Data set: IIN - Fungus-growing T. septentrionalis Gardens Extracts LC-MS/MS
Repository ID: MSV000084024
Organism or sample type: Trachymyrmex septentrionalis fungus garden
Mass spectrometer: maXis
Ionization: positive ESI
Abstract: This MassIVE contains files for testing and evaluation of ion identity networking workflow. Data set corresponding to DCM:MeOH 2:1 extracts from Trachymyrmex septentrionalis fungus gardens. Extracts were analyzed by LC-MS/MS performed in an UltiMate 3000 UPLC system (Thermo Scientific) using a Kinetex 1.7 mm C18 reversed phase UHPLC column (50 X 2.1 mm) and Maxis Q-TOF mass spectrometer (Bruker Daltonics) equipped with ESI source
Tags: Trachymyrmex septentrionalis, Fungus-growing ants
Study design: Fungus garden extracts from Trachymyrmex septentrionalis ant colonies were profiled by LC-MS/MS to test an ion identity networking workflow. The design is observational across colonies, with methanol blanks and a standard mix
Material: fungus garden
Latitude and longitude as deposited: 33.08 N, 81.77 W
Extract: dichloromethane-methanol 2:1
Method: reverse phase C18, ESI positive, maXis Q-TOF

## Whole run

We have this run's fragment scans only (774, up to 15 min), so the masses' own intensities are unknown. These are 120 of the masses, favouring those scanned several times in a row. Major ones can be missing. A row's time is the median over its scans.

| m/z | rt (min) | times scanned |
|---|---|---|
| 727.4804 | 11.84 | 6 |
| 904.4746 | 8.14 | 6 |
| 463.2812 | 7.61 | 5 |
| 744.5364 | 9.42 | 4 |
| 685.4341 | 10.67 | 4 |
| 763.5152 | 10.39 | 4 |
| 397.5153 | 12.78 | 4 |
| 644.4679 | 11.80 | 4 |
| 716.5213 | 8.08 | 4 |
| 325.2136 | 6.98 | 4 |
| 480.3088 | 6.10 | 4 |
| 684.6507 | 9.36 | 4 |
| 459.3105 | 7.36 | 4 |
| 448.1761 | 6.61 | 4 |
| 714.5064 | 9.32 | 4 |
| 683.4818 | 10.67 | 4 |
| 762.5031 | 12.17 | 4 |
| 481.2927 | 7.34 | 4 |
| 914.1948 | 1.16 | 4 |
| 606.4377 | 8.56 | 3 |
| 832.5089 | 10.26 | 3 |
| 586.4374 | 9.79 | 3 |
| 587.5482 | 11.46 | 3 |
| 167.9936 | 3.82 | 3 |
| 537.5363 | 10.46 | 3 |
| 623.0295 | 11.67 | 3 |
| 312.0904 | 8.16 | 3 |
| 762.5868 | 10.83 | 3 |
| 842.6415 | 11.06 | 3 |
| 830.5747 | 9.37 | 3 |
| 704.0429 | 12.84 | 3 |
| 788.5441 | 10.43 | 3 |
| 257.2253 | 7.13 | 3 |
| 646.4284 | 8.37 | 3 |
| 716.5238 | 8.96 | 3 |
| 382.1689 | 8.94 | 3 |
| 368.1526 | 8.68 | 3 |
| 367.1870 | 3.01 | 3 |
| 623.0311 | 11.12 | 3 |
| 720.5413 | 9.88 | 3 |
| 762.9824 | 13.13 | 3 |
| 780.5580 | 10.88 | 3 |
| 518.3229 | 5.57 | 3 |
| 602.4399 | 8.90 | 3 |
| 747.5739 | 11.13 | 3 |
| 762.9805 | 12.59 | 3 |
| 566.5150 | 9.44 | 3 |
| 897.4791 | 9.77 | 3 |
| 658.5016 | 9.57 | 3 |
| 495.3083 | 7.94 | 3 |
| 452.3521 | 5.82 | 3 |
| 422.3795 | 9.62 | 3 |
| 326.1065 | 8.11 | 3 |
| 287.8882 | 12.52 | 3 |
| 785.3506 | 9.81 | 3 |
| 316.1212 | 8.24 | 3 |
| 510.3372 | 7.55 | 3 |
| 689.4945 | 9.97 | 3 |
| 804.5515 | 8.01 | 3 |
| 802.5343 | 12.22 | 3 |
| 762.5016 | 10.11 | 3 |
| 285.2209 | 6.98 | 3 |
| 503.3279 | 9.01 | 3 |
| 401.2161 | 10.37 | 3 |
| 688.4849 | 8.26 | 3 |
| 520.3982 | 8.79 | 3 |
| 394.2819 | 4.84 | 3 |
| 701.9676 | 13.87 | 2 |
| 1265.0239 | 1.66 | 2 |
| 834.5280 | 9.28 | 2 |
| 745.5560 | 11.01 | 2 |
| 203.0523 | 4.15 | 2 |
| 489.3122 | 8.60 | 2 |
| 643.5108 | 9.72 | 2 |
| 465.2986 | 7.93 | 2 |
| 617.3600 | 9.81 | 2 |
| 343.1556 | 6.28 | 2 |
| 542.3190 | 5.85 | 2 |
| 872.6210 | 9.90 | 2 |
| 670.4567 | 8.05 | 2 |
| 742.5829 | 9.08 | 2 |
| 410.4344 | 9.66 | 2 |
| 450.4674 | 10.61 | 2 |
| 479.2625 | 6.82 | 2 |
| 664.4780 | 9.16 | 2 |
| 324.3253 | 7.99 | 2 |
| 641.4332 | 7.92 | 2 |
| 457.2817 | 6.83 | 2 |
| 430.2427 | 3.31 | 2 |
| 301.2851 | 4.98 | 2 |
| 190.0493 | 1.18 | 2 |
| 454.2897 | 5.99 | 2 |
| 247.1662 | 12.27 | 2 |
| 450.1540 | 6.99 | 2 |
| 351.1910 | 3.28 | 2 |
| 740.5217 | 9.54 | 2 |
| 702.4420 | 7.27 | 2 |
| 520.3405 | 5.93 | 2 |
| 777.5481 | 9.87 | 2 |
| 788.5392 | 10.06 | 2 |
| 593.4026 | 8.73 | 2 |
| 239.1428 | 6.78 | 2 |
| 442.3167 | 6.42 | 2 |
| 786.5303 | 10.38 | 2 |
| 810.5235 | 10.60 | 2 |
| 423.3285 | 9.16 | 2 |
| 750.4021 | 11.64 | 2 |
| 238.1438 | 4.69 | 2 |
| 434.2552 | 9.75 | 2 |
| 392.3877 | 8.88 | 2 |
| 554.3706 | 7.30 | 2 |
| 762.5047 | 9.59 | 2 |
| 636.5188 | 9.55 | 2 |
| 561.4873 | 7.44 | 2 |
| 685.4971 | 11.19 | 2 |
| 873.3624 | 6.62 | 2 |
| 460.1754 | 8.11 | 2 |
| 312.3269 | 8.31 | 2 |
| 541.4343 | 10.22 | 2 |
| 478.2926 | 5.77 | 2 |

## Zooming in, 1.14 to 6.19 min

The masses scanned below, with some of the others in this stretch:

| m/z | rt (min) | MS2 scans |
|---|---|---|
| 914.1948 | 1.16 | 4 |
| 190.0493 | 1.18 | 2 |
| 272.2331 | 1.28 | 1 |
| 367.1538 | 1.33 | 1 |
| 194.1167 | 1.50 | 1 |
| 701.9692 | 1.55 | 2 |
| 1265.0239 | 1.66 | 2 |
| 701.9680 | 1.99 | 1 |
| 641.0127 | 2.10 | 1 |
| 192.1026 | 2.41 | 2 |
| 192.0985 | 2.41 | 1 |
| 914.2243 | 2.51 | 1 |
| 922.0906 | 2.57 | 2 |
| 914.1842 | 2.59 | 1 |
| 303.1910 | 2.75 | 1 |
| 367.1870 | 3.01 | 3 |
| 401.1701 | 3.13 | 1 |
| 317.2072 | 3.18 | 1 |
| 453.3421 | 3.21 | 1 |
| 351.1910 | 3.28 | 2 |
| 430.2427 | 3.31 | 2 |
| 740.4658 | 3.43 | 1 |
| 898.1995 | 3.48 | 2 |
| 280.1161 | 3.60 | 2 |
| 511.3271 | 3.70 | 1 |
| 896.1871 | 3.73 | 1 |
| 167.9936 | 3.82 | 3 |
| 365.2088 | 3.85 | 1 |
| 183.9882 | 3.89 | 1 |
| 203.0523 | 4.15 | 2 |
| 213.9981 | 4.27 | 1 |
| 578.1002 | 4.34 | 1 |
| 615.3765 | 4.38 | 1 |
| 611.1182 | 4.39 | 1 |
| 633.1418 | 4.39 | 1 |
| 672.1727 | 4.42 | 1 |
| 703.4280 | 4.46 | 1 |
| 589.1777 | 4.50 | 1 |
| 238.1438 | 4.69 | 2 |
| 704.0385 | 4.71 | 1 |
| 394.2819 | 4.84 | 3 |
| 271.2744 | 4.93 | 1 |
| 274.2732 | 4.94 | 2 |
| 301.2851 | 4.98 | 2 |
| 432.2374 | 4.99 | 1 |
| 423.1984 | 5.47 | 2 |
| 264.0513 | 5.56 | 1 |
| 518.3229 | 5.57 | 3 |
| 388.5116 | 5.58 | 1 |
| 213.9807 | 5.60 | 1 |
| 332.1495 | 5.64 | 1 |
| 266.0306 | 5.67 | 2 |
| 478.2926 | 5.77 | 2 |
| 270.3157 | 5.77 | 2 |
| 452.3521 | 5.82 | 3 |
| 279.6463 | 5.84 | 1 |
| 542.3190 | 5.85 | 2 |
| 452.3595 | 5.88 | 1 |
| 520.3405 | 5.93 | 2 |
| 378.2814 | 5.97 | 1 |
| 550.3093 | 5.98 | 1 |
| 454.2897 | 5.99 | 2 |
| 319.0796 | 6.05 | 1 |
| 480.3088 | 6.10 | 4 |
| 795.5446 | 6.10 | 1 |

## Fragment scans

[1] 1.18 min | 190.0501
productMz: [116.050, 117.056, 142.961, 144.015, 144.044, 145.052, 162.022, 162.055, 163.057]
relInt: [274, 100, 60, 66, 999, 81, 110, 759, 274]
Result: [M+H]+ of C10H7NO3, probably Kynurenic acid, O=C(O)c1cc(=O)c2ccccc2[nH]1. Class: Quinolines and derivatives.
Ranked candidates for C10H7NO3 [M+H]+:
  Kynurenic acid, O=C(O)c1cc(=O)c2ccccc2[nH]1: 77%
  8-hydroxy-2-quinolinecarboxylic acid, O=C(O)c1ccc2cccc(O)c2n1: 5%
  not listed: 18%
Peaks:
  162.055 C9H8NO2+ (loss of CO)
  144.044 C9H6NO+ (loss of CH2O2)
  116.050 C8H6N+ (loss of C2H2O3)

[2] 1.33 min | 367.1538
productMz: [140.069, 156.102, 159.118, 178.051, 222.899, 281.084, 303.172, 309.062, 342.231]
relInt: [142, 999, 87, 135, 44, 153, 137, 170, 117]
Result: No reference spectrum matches. Tentative formulas, best first: C14H27N2O7S+ 0.09. Low-mass fragments fit 159.118 C12H15+.

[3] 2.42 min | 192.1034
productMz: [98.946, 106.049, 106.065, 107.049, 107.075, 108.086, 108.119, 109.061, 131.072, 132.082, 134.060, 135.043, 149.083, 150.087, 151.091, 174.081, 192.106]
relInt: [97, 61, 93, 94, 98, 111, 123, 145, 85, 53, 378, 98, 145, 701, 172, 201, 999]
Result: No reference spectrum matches. No confident formula. Low-mass fragments fit 106.065 C7H8N+.

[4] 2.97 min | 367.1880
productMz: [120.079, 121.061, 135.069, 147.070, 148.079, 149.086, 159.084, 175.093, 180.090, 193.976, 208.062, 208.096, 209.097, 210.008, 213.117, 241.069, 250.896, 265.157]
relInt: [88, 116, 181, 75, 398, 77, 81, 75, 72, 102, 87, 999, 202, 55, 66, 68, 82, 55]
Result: Likely formula C18H26N2O6 ([M+H]+, ion C18H27N2O6+). This scan alone may not settle the call.
Peaks:
  241.069 C11H13O6+
  208.096 C11H14NO3+
  121.061 C3H9N2O3+

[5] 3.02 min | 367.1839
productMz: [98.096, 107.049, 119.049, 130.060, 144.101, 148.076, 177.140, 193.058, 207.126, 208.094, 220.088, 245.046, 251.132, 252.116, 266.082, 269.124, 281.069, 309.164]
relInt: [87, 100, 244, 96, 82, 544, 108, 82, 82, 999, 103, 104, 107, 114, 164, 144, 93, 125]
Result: Likely formula C18H26N2O6 ([M+H]+, ion C18H27N2O6+). This scan alone may not settle the call.
Peaks:
  177.140 C11H17N2+
  148.076 C9H10NO+
  144.101 C7H14NO2+
  119.049 C8H7O+
  107.049 C7H7O+
  98.096 C6H12N+

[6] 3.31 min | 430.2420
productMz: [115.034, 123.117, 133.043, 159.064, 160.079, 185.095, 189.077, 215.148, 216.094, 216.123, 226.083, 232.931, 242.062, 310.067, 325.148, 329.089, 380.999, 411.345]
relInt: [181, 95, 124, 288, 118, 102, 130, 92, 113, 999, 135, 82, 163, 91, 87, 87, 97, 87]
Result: [M+H]+ of C21H35NO8, probably COC(=O)CCC(=O)OCCN1C(C)(C)CC(OC(=O)CCC(=O)OC)CC1(C)C. This scan alone may not settle the call.
Ranked candidates for C21H35NO8 [M+H]+:
  COC(=O)CCC(=O)OCCN1C(C)(C)CC(OC(=O)CCC(=O)OC)CC1(C)C: 73%
  not listed: 27%
Peaks:
  216.123 C10H18NO4+
  189.077 C8H13O5+
  185.095 C13H13O+
  159.064 C7H11O4+ (piece *CCOC(=O)CCC(=O)OC)
  123.117 C9H15+

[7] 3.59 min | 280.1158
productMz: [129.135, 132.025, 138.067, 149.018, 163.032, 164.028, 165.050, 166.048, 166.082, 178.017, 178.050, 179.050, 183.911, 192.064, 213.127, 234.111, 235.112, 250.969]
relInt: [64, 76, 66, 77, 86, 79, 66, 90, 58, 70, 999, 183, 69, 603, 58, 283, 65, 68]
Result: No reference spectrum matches. No confident formula. Losses from the precursor: CH2O2 to 234.111.

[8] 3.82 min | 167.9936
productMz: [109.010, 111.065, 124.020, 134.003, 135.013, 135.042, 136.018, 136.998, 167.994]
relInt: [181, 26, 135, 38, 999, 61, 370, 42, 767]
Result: [M+H]+ of C7H5NS2, probably 2-Mercaptobenzothiazole, Sc1nc2ccccc2s1. Class: Benzothiazoles. This scan alone may not settle the call.
Ranked candidates for C7H5NS2 [M+H]+:
  2-Mercaptobenzothiazole, Sc1nc2ccccc2s1: 86%
  not listed: 14%
Peaks:
  167.994 precursor
  109.010 C6H5S+ (loss of CHNS)

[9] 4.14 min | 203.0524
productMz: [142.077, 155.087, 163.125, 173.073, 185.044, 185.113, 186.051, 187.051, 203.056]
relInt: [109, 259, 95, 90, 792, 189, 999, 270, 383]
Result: Composition C12H11OS+; not identified further. This scan alone may not settle the call.

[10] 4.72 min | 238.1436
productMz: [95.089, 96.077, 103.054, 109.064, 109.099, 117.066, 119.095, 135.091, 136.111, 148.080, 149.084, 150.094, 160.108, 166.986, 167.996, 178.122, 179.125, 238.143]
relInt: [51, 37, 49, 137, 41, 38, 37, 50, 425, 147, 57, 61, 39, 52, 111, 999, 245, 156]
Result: Likely formula C13H19NO3 ([M+H]+, ion C13H20NO3+). This scan alone may not settle the call.
Peaks:
  238.143 precursor
  178.122 C11H16NO+ (loss of C2H4O2)
  136.111 C9H14N+
  109.064 C7H9O+
  103.054 C8H7+

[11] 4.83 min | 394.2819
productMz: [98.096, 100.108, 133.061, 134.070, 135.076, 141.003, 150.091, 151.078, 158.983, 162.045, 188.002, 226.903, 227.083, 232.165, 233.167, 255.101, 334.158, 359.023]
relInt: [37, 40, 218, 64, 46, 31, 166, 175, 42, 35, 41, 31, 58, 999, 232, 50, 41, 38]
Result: Tentative composition C25H36N3O+. This scan alone may not settle the call. Some main peaks are unassigned, so the spectrum may be mixed.

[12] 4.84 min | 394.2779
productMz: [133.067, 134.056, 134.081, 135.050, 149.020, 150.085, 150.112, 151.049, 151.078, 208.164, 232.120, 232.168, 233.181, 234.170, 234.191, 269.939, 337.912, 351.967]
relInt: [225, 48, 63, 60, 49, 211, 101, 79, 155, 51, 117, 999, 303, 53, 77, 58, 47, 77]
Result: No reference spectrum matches. No confident formula. Low-mass fragments fit 150.112 C6H16NO3+, 134.081 C5H12NO3+.

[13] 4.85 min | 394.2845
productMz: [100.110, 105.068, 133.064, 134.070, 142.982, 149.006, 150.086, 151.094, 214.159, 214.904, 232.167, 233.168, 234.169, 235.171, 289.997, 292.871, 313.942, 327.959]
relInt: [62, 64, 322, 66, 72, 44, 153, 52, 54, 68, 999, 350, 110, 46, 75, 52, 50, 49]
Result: Likely formula C25H35N3O ([M+H]+, ion C25H36N3O+). Some main peaks are unassigned, so the spectrum may be mixed.

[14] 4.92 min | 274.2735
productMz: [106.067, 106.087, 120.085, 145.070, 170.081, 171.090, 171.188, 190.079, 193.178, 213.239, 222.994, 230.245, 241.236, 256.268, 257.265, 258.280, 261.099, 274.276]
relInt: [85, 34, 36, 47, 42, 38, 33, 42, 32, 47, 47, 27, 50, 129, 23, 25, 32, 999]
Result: Tentative composition C16H36NO2+.

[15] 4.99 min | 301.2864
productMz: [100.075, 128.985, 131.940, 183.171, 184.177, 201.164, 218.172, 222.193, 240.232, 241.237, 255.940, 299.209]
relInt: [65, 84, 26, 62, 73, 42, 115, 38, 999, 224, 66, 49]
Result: [M+H]+ of C17H36N2O2; a weak lead is lauramidopropyl dimethylamine oxide, CCCCCCCCCCCC(=O)NCCC[N+](C)(C)[O-] or something close to it. Class: Fatty Acyls. This scan alone may not settle the call.
Peaks:
  240.232 C15H30NO+ (loss of C2H7NO)
  100.075 C5H10NO+

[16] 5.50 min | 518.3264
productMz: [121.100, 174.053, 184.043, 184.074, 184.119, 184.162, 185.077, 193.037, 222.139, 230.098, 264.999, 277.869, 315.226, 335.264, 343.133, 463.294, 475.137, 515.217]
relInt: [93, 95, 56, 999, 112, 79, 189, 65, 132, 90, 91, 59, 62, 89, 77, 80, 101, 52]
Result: Tentatively the lipid LPC 18:3 (C26H48NO7P, [M+H]+).
Peaks:
  230.098 C17H12N+
  174.053 C3H13NO5P+
  121.100 C9H13+

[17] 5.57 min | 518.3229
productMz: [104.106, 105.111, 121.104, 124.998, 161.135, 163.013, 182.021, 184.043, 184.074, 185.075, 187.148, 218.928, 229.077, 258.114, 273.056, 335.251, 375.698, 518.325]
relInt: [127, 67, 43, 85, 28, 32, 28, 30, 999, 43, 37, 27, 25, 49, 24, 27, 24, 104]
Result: lysophosphatidylcholine; LPC 18:3; C26H48NO7P; [M+H]+.
Peaks:
  518.325 precursor
  258.114 C15H16NO3+
  104.106 C5H14NO+

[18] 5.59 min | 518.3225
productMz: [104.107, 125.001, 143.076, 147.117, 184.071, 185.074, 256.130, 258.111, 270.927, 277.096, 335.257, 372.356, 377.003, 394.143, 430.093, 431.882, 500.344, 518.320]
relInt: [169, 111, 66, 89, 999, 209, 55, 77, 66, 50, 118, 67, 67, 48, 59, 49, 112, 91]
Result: Composition C26H49NO7P+; not identified further. This scan alone may not settle the call.

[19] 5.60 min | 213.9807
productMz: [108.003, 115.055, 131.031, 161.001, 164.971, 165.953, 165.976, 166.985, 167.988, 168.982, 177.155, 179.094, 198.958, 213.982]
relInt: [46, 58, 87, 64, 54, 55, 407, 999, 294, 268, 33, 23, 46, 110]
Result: Tentative composition C8H8NS3+. This spectrum alone may not be enough to confirm it.
Ranked candidates for C8H7NS3 [M+H]+:
  2-(methyldisulfanyl)-1,3-benzothiazole, CSSc1nc2ccccc2s1: 38%
  not listed: 62%

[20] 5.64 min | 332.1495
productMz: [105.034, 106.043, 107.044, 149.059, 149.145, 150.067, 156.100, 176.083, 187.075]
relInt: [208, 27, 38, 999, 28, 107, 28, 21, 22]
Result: Best structure, with high confidence: Diethylene glycol dibenzoate, O=C(OCCOCCOC(=O)c1ccccc1)c1ccccc1 (C18H18O5, [M+NH4]+). Class: Benzene and substituted derivatives.
Ranked candidates for C18H18O5 [M+NH4]+:
  Diethylene glycol dibenzoate, O=C(OCCOCCOC(=O)c1ccccc1)c1ccccc1: 97%
  not listed: 3%
Peaks:
  149.059 C9H9O2+ (piece *CCOC(=O)c1ccccc1)
  105.034 C7H5O+ benzoyl

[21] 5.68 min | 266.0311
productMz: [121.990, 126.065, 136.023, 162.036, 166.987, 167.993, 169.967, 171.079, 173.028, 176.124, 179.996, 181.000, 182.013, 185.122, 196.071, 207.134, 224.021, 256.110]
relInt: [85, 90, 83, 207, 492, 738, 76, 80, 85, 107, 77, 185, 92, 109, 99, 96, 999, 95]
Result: [M+H]+ of C12H11NO2S2, probably 3-(1,3-Benzothiazol-2-ylthio)pentane-2,4-dione, CC(=O)C(Sc1nc2ccccc2s1)C(C)=O.
Ranked candidates for C12H11NO2S2 [M+H]+:
  3-(1,3-Benzothiazol-2-ylthio)pentane-2,4-dione, CC(=O)C(Sc1nc2ccccc2s1)C(C)=O: 70%
  not listed: 30%
Peaks:
  224.021 C10H10NOS2+ (loss of C2H2O)
  167.993 C7H6NS2+ (piece *Sc1nc2ccccc2s1)
  162.036 C9H8NS+
  136.023 C7H6NS+ (piece *c1nc2ccccc2s1)

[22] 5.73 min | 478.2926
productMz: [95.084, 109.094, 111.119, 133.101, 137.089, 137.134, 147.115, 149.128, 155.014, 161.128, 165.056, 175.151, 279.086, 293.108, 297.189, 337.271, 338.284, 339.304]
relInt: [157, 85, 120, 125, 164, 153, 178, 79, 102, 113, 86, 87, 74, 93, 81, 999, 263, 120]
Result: [M+H]+ of LPE 18:2, C23H44NO7P (rule-based lipid annotation).
Peaks:
  338.284 C17H41NO3P+
  337.271 C21H37O3+
  133.101 C10H13+

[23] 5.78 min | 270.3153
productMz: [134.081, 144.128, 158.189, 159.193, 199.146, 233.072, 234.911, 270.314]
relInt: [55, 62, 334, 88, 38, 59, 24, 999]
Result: Composition C18H40N+; not identified further.
Peaks:
  270.314 precursor
  158.189 C10H24N+

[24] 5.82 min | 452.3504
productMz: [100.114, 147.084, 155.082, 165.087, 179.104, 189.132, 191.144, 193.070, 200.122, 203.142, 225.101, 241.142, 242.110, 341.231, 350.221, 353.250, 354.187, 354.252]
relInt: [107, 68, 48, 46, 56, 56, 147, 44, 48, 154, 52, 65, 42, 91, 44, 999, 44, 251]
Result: Tentative composition C30H46NO2+. This scan alone may not settle the call.
Peaks:
  353.250 C24H33O2+ (loss of C6H13N)
  203.142 C14H19O+
  191.144 C13H19O+

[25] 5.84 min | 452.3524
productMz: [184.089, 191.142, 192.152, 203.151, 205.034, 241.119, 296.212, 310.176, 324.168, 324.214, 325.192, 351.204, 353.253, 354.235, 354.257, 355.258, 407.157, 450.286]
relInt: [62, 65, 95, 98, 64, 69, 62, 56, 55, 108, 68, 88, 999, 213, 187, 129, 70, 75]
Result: Tentative composition C30H46NO2+. This scan alone may not settle the call. Some main peaks are unassigned, so the spectrum may be mixed.

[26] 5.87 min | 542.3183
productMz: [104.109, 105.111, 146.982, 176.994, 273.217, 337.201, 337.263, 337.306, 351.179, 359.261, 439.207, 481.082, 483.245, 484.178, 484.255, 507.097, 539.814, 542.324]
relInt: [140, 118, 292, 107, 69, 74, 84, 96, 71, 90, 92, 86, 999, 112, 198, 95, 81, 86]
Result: Tentative composition C28H49NO7P+. This scan alone may not settle the call. Some main peaks are unassigned, so the spectrum may be mixed.

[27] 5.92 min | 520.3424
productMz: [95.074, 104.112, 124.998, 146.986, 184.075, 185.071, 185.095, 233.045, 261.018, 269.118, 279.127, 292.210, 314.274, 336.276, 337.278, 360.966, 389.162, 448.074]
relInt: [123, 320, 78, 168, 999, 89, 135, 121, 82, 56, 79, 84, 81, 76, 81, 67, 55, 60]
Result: Likely formula C26H50NO7P ([M+H]+, ion C26H51NO7P+). Class: Glycerophospholipids.
Peaks:
  269.118 C17H17O3+
  184.075 C12H10NO+

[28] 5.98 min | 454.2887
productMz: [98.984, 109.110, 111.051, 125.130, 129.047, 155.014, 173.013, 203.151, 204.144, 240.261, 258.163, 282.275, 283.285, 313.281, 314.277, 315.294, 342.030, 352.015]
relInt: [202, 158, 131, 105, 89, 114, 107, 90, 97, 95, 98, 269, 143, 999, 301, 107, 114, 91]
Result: Composition C21H45NO7P+; not identified further. This scan alone may not settle the call.

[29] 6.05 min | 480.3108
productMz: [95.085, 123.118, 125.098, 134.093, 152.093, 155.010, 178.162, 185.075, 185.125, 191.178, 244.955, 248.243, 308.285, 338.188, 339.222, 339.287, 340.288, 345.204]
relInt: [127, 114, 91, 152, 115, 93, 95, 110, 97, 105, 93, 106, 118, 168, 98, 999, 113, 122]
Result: Lipid: LPE 18:1 (C23H46NO7P, [M+H]+).
Peaks:
  345.204 C14H34O7P+
  339.287 C21H39O3+
  191.178 C14H23+
  155.010 C3H8O5P+
  123.118 C9H15+
  95.085 C7H11+

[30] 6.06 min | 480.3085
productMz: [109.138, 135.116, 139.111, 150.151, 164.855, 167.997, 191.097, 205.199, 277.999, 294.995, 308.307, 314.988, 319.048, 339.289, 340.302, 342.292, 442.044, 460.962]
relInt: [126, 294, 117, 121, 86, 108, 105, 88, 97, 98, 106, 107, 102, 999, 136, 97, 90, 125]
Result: Level 3: LPE 18:1 | C23H46NO7P | [M+H]+.
Peaks:
  339.289 C21H39O3+
  139.111 C9H15O+
  135.116 C10H15+

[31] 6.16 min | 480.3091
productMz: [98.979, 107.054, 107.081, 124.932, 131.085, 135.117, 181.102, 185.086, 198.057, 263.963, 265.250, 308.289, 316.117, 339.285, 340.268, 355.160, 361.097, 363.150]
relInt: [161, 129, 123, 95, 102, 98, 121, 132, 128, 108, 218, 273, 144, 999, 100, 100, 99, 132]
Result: LPE 18:1, C23H46NO7P, [M+H]+; lysophosphatidylethanolamine by its class-specific fragments. Double-bond position and branching are not determined.
Peaks:
  181.102 C14H13+
  135.117 C10H15+
  131.085 C10H11+

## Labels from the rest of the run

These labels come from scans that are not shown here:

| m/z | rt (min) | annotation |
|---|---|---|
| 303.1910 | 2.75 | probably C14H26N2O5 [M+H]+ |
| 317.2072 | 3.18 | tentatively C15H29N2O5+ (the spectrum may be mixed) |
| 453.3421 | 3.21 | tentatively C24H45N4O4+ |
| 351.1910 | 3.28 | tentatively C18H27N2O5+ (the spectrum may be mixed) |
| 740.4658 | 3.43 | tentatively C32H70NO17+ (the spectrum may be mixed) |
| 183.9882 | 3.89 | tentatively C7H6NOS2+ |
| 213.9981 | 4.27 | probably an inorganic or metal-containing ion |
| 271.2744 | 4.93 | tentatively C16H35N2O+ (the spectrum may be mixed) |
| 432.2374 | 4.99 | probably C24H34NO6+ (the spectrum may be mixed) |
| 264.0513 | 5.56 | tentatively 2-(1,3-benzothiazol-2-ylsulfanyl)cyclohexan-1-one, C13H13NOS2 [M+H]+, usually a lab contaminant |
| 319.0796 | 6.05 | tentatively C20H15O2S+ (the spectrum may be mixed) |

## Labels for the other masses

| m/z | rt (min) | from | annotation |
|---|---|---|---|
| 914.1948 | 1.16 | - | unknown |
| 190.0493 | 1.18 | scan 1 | likely Kynurenic acid, C10H7NO3 [M+H]+ |
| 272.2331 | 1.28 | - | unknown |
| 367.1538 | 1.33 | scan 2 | unknown |
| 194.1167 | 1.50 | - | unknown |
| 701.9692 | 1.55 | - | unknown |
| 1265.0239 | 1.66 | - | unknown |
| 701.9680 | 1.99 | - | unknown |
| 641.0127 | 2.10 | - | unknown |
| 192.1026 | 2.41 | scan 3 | unknown |
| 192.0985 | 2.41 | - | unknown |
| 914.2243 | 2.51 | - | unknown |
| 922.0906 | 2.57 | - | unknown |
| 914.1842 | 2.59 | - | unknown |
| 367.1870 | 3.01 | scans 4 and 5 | probably C18H26N2O6 [M+H]+ |
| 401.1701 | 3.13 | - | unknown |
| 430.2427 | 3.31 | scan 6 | likely COC(=O)CCC(=O)OCCN1C(C)(C)CC(OC(=O)CCC(=O)OC)CC1(C)C, C21H35NO8 [M+H]+, usually a lab contaminant |
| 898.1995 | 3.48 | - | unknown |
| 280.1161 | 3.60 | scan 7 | unknown |
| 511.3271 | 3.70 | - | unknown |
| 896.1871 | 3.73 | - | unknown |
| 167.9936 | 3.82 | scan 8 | likely 2-Mercaptobenzothiazole, C7H5NS2 [M+H]+, usually a lab contaminant |
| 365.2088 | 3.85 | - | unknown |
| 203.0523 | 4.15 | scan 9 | probably C12H11OS+ |
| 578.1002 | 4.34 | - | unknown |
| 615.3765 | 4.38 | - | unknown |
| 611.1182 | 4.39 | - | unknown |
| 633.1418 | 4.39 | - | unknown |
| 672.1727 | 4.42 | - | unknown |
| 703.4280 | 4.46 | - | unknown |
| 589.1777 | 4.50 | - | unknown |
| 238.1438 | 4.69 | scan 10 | probably C13H19NO3 [M+H]+ |
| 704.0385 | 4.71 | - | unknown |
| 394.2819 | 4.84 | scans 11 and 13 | probably C25H35N3O [M+H]+ (the spectrum may be mixed) |
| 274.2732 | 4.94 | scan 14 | tentatively C16H36NO2+ |
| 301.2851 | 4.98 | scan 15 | tentatively lauramidopropyl dimethylamine oxide or an isomer, C17H36N2O2 [M+H]+, usually a lab contaminant |
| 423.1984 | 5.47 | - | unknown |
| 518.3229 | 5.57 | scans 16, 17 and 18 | LPC 18:3, C26H48NO7P [M+H]+ |
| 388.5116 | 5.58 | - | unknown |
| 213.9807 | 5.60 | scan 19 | tentatively C8H8NS3+ |
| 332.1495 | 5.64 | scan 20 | Diethylene glycol dibenzoate, C18H18O5 [M+NH4]+, usually a lab contaminant |
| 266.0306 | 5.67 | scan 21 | likely 3-(1,3-Benzothiazol-2-ylthio)pentane-2,4-dione, C12H11NO2S2 [M+H]+, usually a lab contaminant |
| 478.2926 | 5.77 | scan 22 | LPE 18:2, C23H44NO7P [M+H]+ |
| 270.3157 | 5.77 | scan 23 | C18H40N+ |
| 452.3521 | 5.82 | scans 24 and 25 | tentatively C30H46NO2+ |
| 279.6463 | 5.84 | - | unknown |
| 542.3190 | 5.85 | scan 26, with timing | tentatively C28H49NO7P+ (the spectrum may be mixed), though it may just be [M+Na]+ of the molecule that gives 520.3405 (C26H50NO7P) |
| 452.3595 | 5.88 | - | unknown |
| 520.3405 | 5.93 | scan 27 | probably C26H50NO7P [M+H]+ |
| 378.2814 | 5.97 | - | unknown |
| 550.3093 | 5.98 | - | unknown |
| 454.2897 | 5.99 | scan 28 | probably C21H45NO7P+ |
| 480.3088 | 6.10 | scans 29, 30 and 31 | LPE 18:1, C23H46NO7P [M+H]+ |
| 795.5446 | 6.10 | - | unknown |